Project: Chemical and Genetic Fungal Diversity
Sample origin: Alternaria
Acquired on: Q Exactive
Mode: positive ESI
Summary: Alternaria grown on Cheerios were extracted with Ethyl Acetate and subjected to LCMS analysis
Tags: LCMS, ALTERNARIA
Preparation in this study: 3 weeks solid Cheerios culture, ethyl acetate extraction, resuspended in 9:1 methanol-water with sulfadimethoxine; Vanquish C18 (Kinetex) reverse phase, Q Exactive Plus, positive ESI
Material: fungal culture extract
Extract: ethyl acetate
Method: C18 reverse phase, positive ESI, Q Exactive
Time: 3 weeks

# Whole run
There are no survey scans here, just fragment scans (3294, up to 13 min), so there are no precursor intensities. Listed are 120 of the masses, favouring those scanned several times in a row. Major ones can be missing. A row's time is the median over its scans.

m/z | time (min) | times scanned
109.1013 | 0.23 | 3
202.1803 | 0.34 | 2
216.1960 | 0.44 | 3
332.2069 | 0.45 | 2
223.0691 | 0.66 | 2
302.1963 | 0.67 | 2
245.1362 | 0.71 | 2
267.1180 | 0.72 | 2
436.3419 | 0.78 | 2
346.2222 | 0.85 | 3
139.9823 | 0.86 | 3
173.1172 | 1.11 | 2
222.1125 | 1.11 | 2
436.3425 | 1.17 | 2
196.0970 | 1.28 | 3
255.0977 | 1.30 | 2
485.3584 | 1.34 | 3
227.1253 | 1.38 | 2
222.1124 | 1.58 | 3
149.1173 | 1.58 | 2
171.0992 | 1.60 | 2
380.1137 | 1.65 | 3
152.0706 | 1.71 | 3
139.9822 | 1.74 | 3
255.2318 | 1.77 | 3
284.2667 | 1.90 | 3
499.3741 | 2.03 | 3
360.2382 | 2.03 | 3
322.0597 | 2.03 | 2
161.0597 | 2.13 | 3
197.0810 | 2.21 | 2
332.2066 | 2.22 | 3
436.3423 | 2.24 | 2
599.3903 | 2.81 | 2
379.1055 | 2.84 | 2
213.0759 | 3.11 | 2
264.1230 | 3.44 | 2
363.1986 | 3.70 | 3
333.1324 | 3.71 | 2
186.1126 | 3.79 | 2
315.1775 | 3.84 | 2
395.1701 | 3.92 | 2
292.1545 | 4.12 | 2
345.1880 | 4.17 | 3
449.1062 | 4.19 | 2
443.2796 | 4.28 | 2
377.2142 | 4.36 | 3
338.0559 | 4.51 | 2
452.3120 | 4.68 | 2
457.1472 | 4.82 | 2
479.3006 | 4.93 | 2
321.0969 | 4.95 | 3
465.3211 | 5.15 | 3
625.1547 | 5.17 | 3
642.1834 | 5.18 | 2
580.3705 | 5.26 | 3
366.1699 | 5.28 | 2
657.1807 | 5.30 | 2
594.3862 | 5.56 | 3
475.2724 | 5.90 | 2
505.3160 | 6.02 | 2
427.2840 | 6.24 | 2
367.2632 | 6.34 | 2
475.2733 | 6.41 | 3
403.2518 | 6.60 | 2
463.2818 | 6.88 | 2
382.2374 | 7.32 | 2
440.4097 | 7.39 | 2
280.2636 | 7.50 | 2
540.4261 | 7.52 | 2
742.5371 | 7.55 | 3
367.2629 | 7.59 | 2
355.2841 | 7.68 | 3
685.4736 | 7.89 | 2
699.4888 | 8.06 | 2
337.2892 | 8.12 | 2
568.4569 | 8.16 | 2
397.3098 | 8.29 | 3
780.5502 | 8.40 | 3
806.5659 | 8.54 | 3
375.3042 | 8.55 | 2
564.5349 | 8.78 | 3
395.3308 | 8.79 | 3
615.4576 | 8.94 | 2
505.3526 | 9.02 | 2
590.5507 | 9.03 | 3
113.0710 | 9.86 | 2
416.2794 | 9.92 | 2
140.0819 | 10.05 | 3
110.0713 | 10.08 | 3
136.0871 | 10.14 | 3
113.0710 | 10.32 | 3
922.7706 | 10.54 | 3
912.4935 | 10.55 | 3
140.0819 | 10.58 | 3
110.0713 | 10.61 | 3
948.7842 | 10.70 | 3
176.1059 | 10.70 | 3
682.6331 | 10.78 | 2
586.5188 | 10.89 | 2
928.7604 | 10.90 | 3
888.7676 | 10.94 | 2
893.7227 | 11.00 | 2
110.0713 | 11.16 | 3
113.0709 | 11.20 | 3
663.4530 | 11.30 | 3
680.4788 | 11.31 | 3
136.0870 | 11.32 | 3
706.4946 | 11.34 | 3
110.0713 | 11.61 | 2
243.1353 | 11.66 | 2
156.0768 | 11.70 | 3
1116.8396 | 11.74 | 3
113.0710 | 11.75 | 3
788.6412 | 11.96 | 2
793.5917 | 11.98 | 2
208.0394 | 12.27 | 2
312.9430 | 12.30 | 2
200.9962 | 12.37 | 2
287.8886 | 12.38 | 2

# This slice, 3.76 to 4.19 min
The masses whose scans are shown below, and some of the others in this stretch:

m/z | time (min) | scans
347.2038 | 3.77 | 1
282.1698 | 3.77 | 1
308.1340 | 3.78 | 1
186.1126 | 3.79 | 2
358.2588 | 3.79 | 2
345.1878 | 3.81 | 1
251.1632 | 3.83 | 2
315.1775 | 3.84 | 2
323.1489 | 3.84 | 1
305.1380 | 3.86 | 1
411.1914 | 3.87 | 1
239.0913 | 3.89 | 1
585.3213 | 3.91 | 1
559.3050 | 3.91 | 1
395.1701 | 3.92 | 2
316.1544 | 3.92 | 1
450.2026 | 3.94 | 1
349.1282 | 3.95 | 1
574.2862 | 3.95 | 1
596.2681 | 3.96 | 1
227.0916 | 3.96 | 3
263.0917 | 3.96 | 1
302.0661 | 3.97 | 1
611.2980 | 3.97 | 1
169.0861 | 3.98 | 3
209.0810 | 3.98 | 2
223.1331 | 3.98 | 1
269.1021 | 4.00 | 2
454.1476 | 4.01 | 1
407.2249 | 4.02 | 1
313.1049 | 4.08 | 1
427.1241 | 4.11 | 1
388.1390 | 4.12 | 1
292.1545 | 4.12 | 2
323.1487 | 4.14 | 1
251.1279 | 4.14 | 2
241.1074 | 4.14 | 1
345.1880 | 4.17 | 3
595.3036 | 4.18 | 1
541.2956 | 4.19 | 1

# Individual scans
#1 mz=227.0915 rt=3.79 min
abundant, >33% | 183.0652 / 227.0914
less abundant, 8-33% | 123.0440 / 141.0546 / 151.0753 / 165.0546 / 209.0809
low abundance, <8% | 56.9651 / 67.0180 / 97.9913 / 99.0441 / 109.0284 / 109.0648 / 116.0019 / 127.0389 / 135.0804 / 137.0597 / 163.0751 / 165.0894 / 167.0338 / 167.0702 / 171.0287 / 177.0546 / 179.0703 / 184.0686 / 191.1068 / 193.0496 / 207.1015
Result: Ion C11H15O5+, likely [M+H]+ of C11H14O5; structure open. Confidence 0.98.
Chance of each structure for C11H14O5 [M+H]+:
21% pyrenocine B, COc1cc(=O)oc(C)c1C(=O)CC(C)O
9% Isochlamydosporol, COc1cc(=O)oc2c1C(O)OC(C)C2C
70% none of these
Fragment ions:
123.0440 = C7H7O2+ loss of C4H8O3
141.0546 = C7H9O3+ loss of C4H6O2
151.0753 = C9H11O2+ loss of C2H4O3
165.0546 = C9H9O3+ loss of C2H6O2
167.0338 = C8H7O4+ loss of C3H8O
167.0702 = C9H11O3+ loss of C2H4O2
177.0546 = C10H9O3+
183.0652 = C9H11O4+ loss of C2H4O
209.0809 = C11H13O4+ loss of H2O
227.0914 = C11H15O5+ (precursor)

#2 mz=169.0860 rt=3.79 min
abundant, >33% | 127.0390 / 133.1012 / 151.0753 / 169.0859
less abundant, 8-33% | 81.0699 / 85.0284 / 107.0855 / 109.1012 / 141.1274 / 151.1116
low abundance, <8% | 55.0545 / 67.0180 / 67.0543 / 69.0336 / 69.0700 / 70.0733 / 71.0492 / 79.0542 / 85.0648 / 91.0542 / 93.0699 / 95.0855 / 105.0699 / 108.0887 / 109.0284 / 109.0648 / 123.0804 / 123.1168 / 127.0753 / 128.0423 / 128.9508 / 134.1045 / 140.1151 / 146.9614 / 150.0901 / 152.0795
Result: Ion C9H13O3+, likely [M+H]+ of C9H12O3; structure open. Confidence 0.96.
Chance of each structure for C9H12O3 [M+H]+:
10% 5-acetyl-2,6-dimethyl-2,3-dihydropyran-4-one, CC(=O)C1=C(C)OC(C)CC1=O
10% 2-acetyl-3-hydroxy-5-methylcyclohex-2-en-1-one, CC(=O)C1=C(O)CC(C)CC1=O
80% none of these
Fragment ions:
67.0180 = C4H3O+ loss of C5H10O2
67.0543 = C5H7+ loss of C4H6O3
69.0336 = C4H5O+ loss of C5H8O2
69.0700 = C5H9+ loss of C4H4O3
79.0542 = C6H7+ loss of C3H6O3
81.0699 = C6H9+ loss of C3H4O3
85.0284 = C4H5O2+ loss of C5H8O
85.0648 = C5H9O+ loss of C4H4O2
91.0542 = C7H7+ loss of C2H6O3
93.0699 = C7H9+ loss of C2H4O3
95.0855 = C7H11+ loss of C2H2O3
105.0699 = C8H9+ loss of CH2O2 + H2O
107.0855 = C8H11+ loss of CH2O3
109.0284 = C6H5O2+ loss of C3H8O
109.0648 = C7H9O+ loss of C2H4O2
123.0804 = C8H11O+ loss of CH2O2
127.0390 = C6H7O3+ loss of C3H6
127.0753 = C7H11O2+ loss of C2H2O
151.0753 = C9H11O2+ loss of H2O
169.0859 = C9H13O3+ (precursor)

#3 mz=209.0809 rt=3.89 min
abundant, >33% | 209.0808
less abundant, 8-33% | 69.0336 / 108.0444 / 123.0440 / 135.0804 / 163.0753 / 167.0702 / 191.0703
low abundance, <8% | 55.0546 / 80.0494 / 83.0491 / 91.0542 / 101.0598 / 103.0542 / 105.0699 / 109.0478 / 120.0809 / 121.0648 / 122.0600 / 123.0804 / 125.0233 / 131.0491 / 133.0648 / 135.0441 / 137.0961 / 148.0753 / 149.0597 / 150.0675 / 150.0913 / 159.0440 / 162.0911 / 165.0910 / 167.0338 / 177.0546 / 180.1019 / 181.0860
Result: Level 4: C11H13O4+.
Fragment ions:
55.0546 = C4H7+ loss of C7H6O4
69.0336 = C4H5O+ loss of C7H8O3
83.0491 = C5H7O+ loss of C6H6O3
91.0542 = C7H7+ loss of C4H6O4
101.0598 = C5H9O2+ loss of C6H4O2
103.0542 = C8H7+ loss of C3H6O4
105.0699 = C8H9+ loss of C3H4O4
121.0648 = C8H9O+ loss of C3H4O3
123.0440 = C7H7O2+ loss of C4H6O2
123.0804 = C8H11O+ loss of C3H2O3
125.0233 = C6H5O3+ loss of C5H8O
131.0491 = C9H7O+ loss of C2H6O3
133.0648 = C9H9O+ loss of C2H4O3
135.0441 = C8H7O2+ loss of C3H6O2
135.0804 = C9H11O+ loss of C2H2O3
137.0961 = C9H13O+ loss of C2O3
149.0597 = C9H9O2+ loss of C2H4O2
159.0440 = C10H7O2+
163.0753 = C10H11O2+ loss of CH2O2
165.0910 = C10H13O2+ loss of CO2
167.0338 = C8H7O4+ loss of C3H6
167.0702 = C9H11O3+ loss of C2H2O
177.0546 = C10H9O3+ loss of CH4O
181.0860 = C10H13O3+ loss of CO
191.0703 = C11H11O3+ loss of H2O
209.0808 = C11H13O4+ (precursor)

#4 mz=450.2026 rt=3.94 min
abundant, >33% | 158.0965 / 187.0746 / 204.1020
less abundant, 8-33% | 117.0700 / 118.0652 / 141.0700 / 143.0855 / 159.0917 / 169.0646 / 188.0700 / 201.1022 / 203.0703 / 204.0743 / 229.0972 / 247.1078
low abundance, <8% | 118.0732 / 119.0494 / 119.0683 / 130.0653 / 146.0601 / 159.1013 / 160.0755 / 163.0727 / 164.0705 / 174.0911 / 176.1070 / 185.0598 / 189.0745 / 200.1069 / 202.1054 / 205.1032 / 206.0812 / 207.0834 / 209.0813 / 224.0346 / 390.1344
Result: Ion formula probably C25H28N3O5+. Confidence 0.86.
Fragment ions:
117.0700 = C9H9+
118.0652 = C8H8N+
141.0700 = C11H9+
143.0855 = C11H11+
158.0965 = C11H12N+
159.0917 = C10H11N2+
160.0755 = C10H10NO+
164.0705 = C9H10NO2+
169.0646 = C12H9O+
176.1070 = C11H14NO+
185.0598 = C12H9O2+
187.0746 = C12H11O2+
188.0700 = C11H10NO2+
201.1022 = C12H13N2O+
203.0703 = C12H11O3+
204.1020 = C12H14NO2+
206.0812 = C11H12NO3+
229.0972 = C13H13N2O2+
247.1078 = C13H15N2O3+

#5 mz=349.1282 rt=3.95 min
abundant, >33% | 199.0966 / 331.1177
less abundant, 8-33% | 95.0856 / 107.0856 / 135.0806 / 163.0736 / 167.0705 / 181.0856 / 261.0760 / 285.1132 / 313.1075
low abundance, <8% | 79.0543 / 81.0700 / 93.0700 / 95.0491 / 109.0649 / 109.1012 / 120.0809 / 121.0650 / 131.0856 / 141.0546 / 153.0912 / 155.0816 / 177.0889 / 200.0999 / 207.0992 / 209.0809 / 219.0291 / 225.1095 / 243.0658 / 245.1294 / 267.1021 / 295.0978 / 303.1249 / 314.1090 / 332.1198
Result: Ion C18H21O7+, likely [M+H]+ of C18H20O7; structure open. Confidence 0.92.
Fragment ions:
81.0700 = C6H9+
93.0700 = C7H9+
95.0856 = C7H11+
107.0856 = C8H11+
121.0650 = C8H9O+
135.0806 = C9H11O+
167.0705 = C9H11O3+ loss of C9H10O4
181.0856 = C10H13O3+ loss of C8H8O4
199.0966 = C10H15O4+ loss of C8H6O3
209.0809 = C11H13O4+ loss of C7H8O3
261.0760 = C14H13O5+ loss of C4H8O2
267.1021 = C17H15O3+
285.1132 = C17H17O4+ loss of CH2O2 + H2O
313.1075 = C18H17O5+ loss of 2 H2O
331.1177 = C18H19O6+ loss of H2O

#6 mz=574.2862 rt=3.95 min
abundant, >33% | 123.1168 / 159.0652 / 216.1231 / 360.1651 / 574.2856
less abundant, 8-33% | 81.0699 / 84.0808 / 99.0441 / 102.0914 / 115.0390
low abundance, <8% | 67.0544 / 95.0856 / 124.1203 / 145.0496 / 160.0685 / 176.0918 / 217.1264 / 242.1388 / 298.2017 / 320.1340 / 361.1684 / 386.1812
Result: Ion formula probably C27H44NO12+. Confidence 0.78.
Fragment ions:
81.0699 = C6H9+
84.0808 = C5H10N+
99.0441 = C5H7O2+
102.0914 = C5H12NO+
115.0390 = C5H7O3+
123.1168 = C9H15+
145.0496 = C6H9O4+
159.0652 = C7H11O4+
176.0918 = C7H14NO4+
216.1231 = C10H18NO4+
242.1388 = C12H20NO4+
360.1651 = C16H26NO8+
574.2856 = C27H44NO12+ (precursor)

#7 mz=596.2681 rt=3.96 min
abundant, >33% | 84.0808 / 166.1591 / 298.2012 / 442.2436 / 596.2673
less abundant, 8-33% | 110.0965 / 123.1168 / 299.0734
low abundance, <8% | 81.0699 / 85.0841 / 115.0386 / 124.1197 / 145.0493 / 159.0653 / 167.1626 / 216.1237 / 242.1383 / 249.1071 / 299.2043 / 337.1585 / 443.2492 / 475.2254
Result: Ion formula probably C27H43NNaO12+. Another ion of the same compound would help confirm this. Confidence 0.76.
Fragment ions:
81.0699 = C6H9+
84.0808 = C5H10N+
110.0965 = C7H12N+
123.1168 = C9H15+
159.0653 = C7H11O4+
166.1591 = C11H20N+
298.2012 = C16H28NO4+
299.0734 = C11H16NaO8+
442.2436 = C22H36NO8+ loss of C5H7NaO4
596.2673 = C27H43NNaO12+ (precursor)

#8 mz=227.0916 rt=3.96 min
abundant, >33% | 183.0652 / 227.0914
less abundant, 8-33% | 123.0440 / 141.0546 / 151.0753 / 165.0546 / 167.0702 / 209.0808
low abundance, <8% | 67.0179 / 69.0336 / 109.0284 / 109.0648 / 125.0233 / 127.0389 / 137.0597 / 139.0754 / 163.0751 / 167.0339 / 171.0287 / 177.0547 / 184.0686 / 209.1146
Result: Ion C11H15O5+, likely [M+H]+ of C11H14O5; structure open. Confidence 0.99.
Chance of each structure for C11H14O5 [M+H]+:
21% pyrenocine B, COc1cc(=O)oc(C)c1C(=O)CC(C)O
9% Isochlamydosporol, COc1cc(=O)oc2c1C(O)OC(C)C2C
70% none of these
Fragment ions:
123.0440 = C7H7O2+ loss of C4H8O3
141.0546 = C7H9O3+ loss of C4H6O2
151.0753 = C9H11O2+ loss of C2H4O3
165.0546 = C9H9O3+ loss of C2H6O2
167.0339 = C8H7O4+ loss of C3H8O
167.0702 = C9H11O3+ loss of C2H4O2
177.0547 = C10H9O3+
183.0652 = C9H11O4+ loss of C2H4O
209.0808 = C11H13O4+ loss of H2O
227.0914 = C11H15O5+ (precursor)

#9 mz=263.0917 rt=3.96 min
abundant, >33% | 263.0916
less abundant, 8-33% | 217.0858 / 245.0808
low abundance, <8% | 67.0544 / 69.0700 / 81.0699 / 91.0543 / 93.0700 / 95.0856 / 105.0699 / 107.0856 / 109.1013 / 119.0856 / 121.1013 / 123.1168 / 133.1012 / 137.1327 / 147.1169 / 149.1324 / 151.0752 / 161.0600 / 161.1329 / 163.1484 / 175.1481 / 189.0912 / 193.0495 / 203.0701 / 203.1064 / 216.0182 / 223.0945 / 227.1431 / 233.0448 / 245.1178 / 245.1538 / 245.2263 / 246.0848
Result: Composition C14H15O5+; not identified further. Confidence 0.99.
Fragment ions:
67.0544 = C5H7+ loss of C9H8O5
69.0700 = C5H9+ loss of C9H6O5
81.0699 = C6H9+ loss of C8H6O5
91.0543 = C7H7+ loss of C7H8O5
93.0700 = C7H9+ loss of C7H6O5
95.0856 = C7H11+ loss of C7H4O5
105.0699 = C8H9+ loss of C6H6O5
107.0856 = C8H11+ loss of C6H4O5
119.0856 = C9H11+ loss of C5H4O5
133.1012 = C10H13+ loss of C4H2O5
147.1169 = C11H15+ loss of C3O5
151.0752 = C9H11O2+ loss of C5H4O3
161.0600 = C10H9O2+ loss of C4H6O3
189.0912 = C12H13O2+ loss of C2H2O3
193.0495 = C10H9O4+ loss of C4H6O
203.0701 = C12H11O3+ loss of C2H4O2
217.0858 = C13H13O3+ loss of CH2O2
233.0448 = C12H9O5+ loss of C2H6
245.0808 = C14H13O4+ loss of H2O
263.0916 = C14H15O5+ (precursor)

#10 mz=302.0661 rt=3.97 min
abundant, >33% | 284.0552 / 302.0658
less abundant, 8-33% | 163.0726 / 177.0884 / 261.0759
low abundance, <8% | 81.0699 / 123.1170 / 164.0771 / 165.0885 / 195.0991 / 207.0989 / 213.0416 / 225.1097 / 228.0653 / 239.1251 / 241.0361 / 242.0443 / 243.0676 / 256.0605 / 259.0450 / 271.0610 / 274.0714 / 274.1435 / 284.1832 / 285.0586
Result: Ion C15H12NO6+, likely [M+H]+ of C15H11NO6; structure open. Confidence 0.94.
Fragment ions:
228.0653 = C13H10NO3+ loss of C2H2O3
256.0605 = C14H10NO4+ loss of CH2O2
284.0552 = C15H10NO5+ loss of H2O
302.0658 = C15H12NO6+ (precursor)

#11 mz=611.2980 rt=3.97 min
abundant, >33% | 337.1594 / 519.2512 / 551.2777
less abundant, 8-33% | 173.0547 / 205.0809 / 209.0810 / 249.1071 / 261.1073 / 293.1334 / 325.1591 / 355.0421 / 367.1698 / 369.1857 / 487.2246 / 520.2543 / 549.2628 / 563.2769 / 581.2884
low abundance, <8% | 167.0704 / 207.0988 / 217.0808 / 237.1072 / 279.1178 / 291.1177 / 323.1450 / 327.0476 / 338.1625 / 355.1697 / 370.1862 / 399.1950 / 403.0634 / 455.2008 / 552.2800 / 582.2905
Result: Precursor loses CH2O to 581.2884, C2H4O2 to 551.2777. No formula scored well. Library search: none.

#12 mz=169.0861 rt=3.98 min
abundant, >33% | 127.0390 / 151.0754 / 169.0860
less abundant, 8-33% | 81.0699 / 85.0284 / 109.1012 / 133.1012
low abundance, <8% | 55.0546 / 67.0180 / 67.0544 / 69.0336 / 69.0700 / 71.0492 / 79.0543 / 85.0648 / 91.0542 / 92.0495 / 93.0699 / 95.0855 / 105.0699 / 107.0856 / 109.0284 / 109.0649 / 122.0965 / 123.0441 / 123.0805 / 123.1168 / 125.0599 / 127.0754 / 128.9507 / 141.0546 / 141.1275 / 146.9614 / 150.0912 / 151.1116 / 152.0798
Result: Ion C9H13O3+, likely [M+H]+ of C9H12O3; structure open. Confidence 0.97.
Chance of each structure for C9H12O3 [M+H]+:
21% 5-acetyl-2,6-dimethyl-2,3-dihydropyran-4-one, CC(=O)C1=C(C)OC(C)CC1=O
12% 2-acetyl-3-hydroxy-5-methylcyclohex-2-en-1-one, CC(=O)C1=C(O)CC(C)CC1=O
67% none of these
Fragment ions:
67.0180 = C4H3O+ loss of C5H10O2
67.0544 = C5H7+ loss of C4H6O3
69.0336 = C4H5O+ loss of C5H8O2
69.0700 = C5H9+ loss of C4H4O3
71.0492 = C4H7O+ loss of C5H6O2
81.0699 = C6H9+ loss of C3H4O3
85.0284 = C4H5O2+ loss of C5H8O
85.0648 = C5H9O+ loss of C4H4O2
93.0699 = C7H9+ loss of C2H4O3
95.0855 = C7H11+ loss of C2H2O3
105.0699 = C8H9+ loss of CH2O2 + H2O
107.0856 = C8H11+ loss of CH2O3
109.0284 = C6H5O2+ loss of C3H8O
109.0649 = C7H9O+ loss of C2H4O2
123.0805 = C8H11O+ loss of CH2O2
127.0390 = C6H7O3+ loss of C3H6
127.0754 = C7H11O2+ loss of C2H2O
141.0546 = C7H9O3+ loss of C2H4
151.0754 = C9H11O2+ loss of H2O
169.0860 = C9H13O3+ (precursor)

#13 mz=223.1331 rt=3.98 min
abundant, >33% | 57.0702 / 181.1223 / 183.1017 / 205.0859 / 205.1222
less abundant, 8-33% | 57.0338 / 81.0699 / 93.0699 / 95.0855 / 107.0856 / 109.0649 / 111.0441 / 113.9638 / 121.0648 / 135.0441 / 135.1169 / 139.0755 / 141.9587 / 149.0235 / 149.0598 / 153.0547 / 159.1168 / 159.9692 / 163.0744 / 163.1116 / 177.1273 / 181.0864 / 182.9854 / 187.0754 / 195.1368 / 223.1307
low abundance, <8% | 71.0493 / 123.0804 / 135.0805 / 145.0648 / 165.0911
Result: Composition C13H19O3+; not identified further. Confidence 1.00.
Fragment ions:
57.0338 = C3H5O+ loss of C10H14O2
57.0702 = C4H9+ loss of C9H10O3
71.0493 = C4H7O+ loss of C9H12O2
81.0699 = C6H9+ loss of C7H10O3
93.0699 = C7H9+ loss of C6H10O3
95.0855 = C7H11+ loss of C6H8O3
107.0856 = C8H11+ loss of C5H8O3
109.0649 = C7H9O+ loss of C6H10O2
111.0441 = C6H7O2+ loss of C7H12O
121.0648 = C8H9O+ loss of C5H10O2
123.0804 = C8H11O+ loss of C5H8O2
135.0441 = C8H7O2+ loss of C5H12O
135.0805 = C9H11O+ loss of C4H8O2
135.1169 = C10H15+ loss of C3H4O3
139.0755 = C8H11O2+ loss of C5H8O
145.0648 = C10H9O+
149.0598 = C9H9O2+ loss of C4H10O
153.0547 = C8H9O3+ loss of C5H10
159.1168 = C12H15+ loss of CH2O2 + H2O
163.1116 = C11H15O+ loss of C2H4O2
165.0911 = C10H13O2+ loss of C3H6O
177.1273 = C12H17O+ loss of CH2O2
181.0864 = C10H13O3+ loss of C3H6
181.1223 = C11H17O2+ loss of C2H2O
183.1017 = C10H15O3+ loss of C3H4
205.1222 = C13H17O2+ loss of H2O
223.1307 = C13H19O3+ (precursor)

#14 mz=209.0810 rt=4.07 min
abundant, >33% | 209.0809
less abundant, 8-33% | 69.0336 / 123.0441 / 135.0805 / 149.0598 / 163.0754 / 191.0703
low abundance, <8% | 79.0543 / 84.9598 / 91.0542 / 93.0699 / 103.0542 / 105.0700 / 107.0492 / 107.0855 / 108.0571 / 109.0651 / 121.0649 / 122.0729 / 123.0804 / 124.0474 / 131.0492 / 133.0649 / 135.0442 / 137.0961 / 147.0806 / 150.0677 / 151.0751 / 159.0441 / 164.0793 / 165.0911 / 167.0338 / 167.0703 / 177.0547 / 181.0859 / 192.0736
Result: Composition C11H13O4+; not identified further. Confidence 1.00.
Fragment ions:
69.0336 = C4H5O+ loss of C7H8O3
91.0542 = C7H7+ loss of C4H6O4
93.0699 = C7H9+ loss of C4H4O4
103.0542 = C8H7+ loss of C3H6O4
105.0700 = C8H9+ loss of C3H4O4
121.0649 = C8H9O+ loss of C3H4O3
123.0441 = C7H7O2+ loss of C4H6O2
123.0804 = C8H11O+ loss of C3H2O3
131.0492 = C9H7O+ loss of C2H6O3
133.0649 = C9H9O+ loss of C2H4O3
135.0442 = C8H7O2+ loss of C3H6O2
135.0805 = C9H11O+ loss of C2H2O3
137.0961 = C9H13O+ loss of C2O3
147.0806 = C10H11O+ loss of CH2O3
149.0598 = C9H9O2+ loss of C2H4O2
159.0441 = C10H7O2+
163.0754 = C10H11O2+ loss of CH2O2
165.0911 = C10H13O2+ loss of CO2
167.0703 = C9H11O3+ loss of C2H2O
177.0547 = C10H9O3+ loss of CH4O
181.0859 = C10H13O3+ loss of CO
191.0703 = C11H11O3+ loss of H2O
209.0809 = C11H13O4+ (precursor)

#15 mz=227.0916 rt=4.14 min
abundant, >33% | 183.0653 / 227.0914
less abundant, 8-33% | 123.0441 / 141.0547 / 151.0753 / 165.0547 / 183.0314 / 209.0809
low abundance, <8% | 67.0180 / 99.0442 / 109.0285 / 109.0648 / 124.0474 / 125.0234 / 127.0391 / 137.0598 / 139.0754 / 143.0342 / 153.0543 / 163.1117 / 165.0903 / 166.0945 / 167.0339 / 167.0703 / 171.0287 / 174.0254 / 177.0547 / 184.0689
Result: Composition C11H15O5+; not identified further. Confidence 1.00.
Fragment ions:
123.0441 = C7H7O2+ loss of C4H8O3
139.0754 = C8H11O2+ loss of C3H4O3
141.0547 = C7H9O3+ loss of C4H6O2
151.0753 = C9H11O2+ loss of C2H4O3
165.0547 = C9H9O3+ loss of C2H6O2
167.0339 = C8H7O4+ loss of C3H8O
167.0703 = C9H11O3+ loss of C2H4O2
177.0547 = C10H9O3+
183.0653 = C9H11O4+ loss of C2H4O
209.0809 = C11H13O4+ loss of H2O
227.0914 = C11H15O5+ (precursor)

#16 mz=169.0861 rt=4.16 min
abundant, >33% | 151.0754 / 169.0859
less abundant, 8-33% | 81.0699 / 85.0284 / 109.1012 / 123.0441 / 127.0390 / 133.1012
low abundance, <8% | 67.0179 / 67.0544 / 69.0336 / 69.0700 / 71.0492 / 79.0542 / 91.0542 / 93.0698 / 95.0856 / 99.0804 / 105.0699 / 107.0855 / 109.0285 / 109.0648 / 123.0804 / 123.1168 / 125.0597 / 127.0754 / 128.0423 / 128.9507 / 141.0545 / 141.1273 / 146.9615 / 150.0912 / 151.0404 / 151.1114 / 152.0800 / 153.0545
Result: Ion C9H13O3+, likely [M+H]+ of C9H12O3; structure open. Confidence 0.97.
Chance of each structure for C9H12O3 [M+H]+:
21% 5-acetyl-2,6-dimethyl-2,3-dihydropyran-4-one, CC(=O)C1=C(C)OC(C)CC1=O
12% 2-acetyl-3-hydroxy-5-methylcyclohex-2-en-1-one, CC(=O)C1=C(O)CC(C)CC1=O
67% none of these
Fragment ions:
67.0179 = C4H3O+ loss of C5H10O2
69.0336 = C4H5O+ loss of C5H8O2
81.0699 = C6H9+ loss of C3H4O3
85.0284 = C4H5O2+ loss of C5H8O
95.0856 = C7H11+ loss of C2H2O3
105.0699 = C8H9+ loss of CH2O2 + H2O
107.0855 = C8H11+ loss of CH2O3
109.0285 = C6H5O2+ loss of C3H8O
109.0648 = C7H9O+ loss of C2H4O2
123.0441 = C7H7O2+ loss of C2H6O
123.0804 = C8H11O+ loss of CH2O2
127.0390 = C6H7O3+ loss of C3H6
127.0754 = C7H11O2+ loss of C2H2O
141.0545 = C7H9O3+ loss of C2H4
151.0754 = C9H11O2+ loss of H2O
169.0859 = C9H13O3+ (precursor)

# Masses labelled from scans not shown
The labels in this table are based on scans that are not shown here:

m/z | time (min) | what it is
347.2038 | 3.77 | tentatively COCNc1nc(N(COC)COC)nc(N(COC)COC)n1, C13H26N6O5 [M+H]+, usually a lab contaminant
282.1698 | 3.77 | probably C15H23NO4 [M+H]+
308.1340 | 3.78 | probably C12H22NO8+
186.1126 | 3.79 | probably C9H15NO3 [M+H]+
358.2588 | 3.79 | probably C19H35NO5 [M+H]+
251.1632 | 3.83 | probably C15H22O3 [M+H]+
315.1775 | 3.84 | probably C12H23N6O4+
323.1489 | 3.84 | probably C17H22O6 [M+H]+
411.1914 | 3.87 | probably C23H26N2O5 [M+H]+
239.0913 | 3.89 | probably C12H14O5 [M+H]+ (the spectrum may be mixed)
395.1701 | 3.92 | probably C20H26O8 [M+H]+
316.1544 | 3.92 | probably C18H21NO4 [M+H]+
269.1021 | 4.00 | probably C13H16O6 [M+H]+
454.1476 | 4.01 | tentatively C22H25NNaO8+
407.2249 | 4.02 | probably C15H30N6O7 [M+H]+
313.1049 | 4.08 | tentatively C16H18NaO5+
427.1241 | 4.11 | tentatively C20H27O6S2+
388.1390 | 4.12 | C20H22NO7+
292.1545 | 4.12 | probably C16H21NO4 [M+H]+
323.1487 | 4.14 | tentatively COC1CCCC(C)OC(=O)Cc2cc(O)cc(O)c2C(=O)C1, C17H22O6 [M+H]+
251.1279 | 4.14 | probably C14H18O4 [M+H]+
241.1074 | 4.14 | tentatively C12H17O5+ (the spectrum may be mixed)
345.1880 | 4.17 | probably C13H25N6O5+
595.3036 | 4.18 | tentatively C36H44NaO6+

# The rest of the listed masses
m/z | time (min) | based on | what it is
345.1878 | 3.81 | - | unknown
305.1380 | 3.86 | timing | probably [M+H-H2O]+ of the molecule that gives 323.1489 (C17H22O6)
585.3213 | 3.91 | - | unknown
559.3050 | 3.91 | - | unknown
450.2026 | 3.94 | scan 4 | tentatively C25H28N3O5+
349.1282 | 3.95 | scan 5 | probably C18H20O7 [M+H]+
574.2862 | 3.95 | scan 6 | tentatively C27H44NO12+
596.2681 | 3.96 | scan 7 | tentatively C27H43NNaO12+
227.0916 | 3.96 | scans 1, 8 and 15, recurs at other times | probably C11H14O5 [M+H]+ (perhaps background, or a peak's tail)
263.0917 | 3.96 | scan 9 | C14H15O5+
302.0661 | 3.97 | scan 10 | probably C15H11NO6 [M+H]+
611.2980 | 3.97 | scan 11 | unknown
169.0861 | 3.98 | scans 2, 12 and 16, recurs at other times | probably C9H12O3 [M+H]+ (perhaps background, or a peak's tail)
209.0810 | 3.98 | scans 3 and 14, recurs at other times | C11H13O4+ (perhaps background, or a peak's tail)
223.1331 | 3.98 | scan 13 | C13H19O3+
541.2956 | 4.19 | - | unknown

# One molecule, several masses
- At 3.84 min, 2 masses probably come from one molecule, C17H22O6: 323.1489 [M+H]+ and 305.1380 [M+H-H2O]+.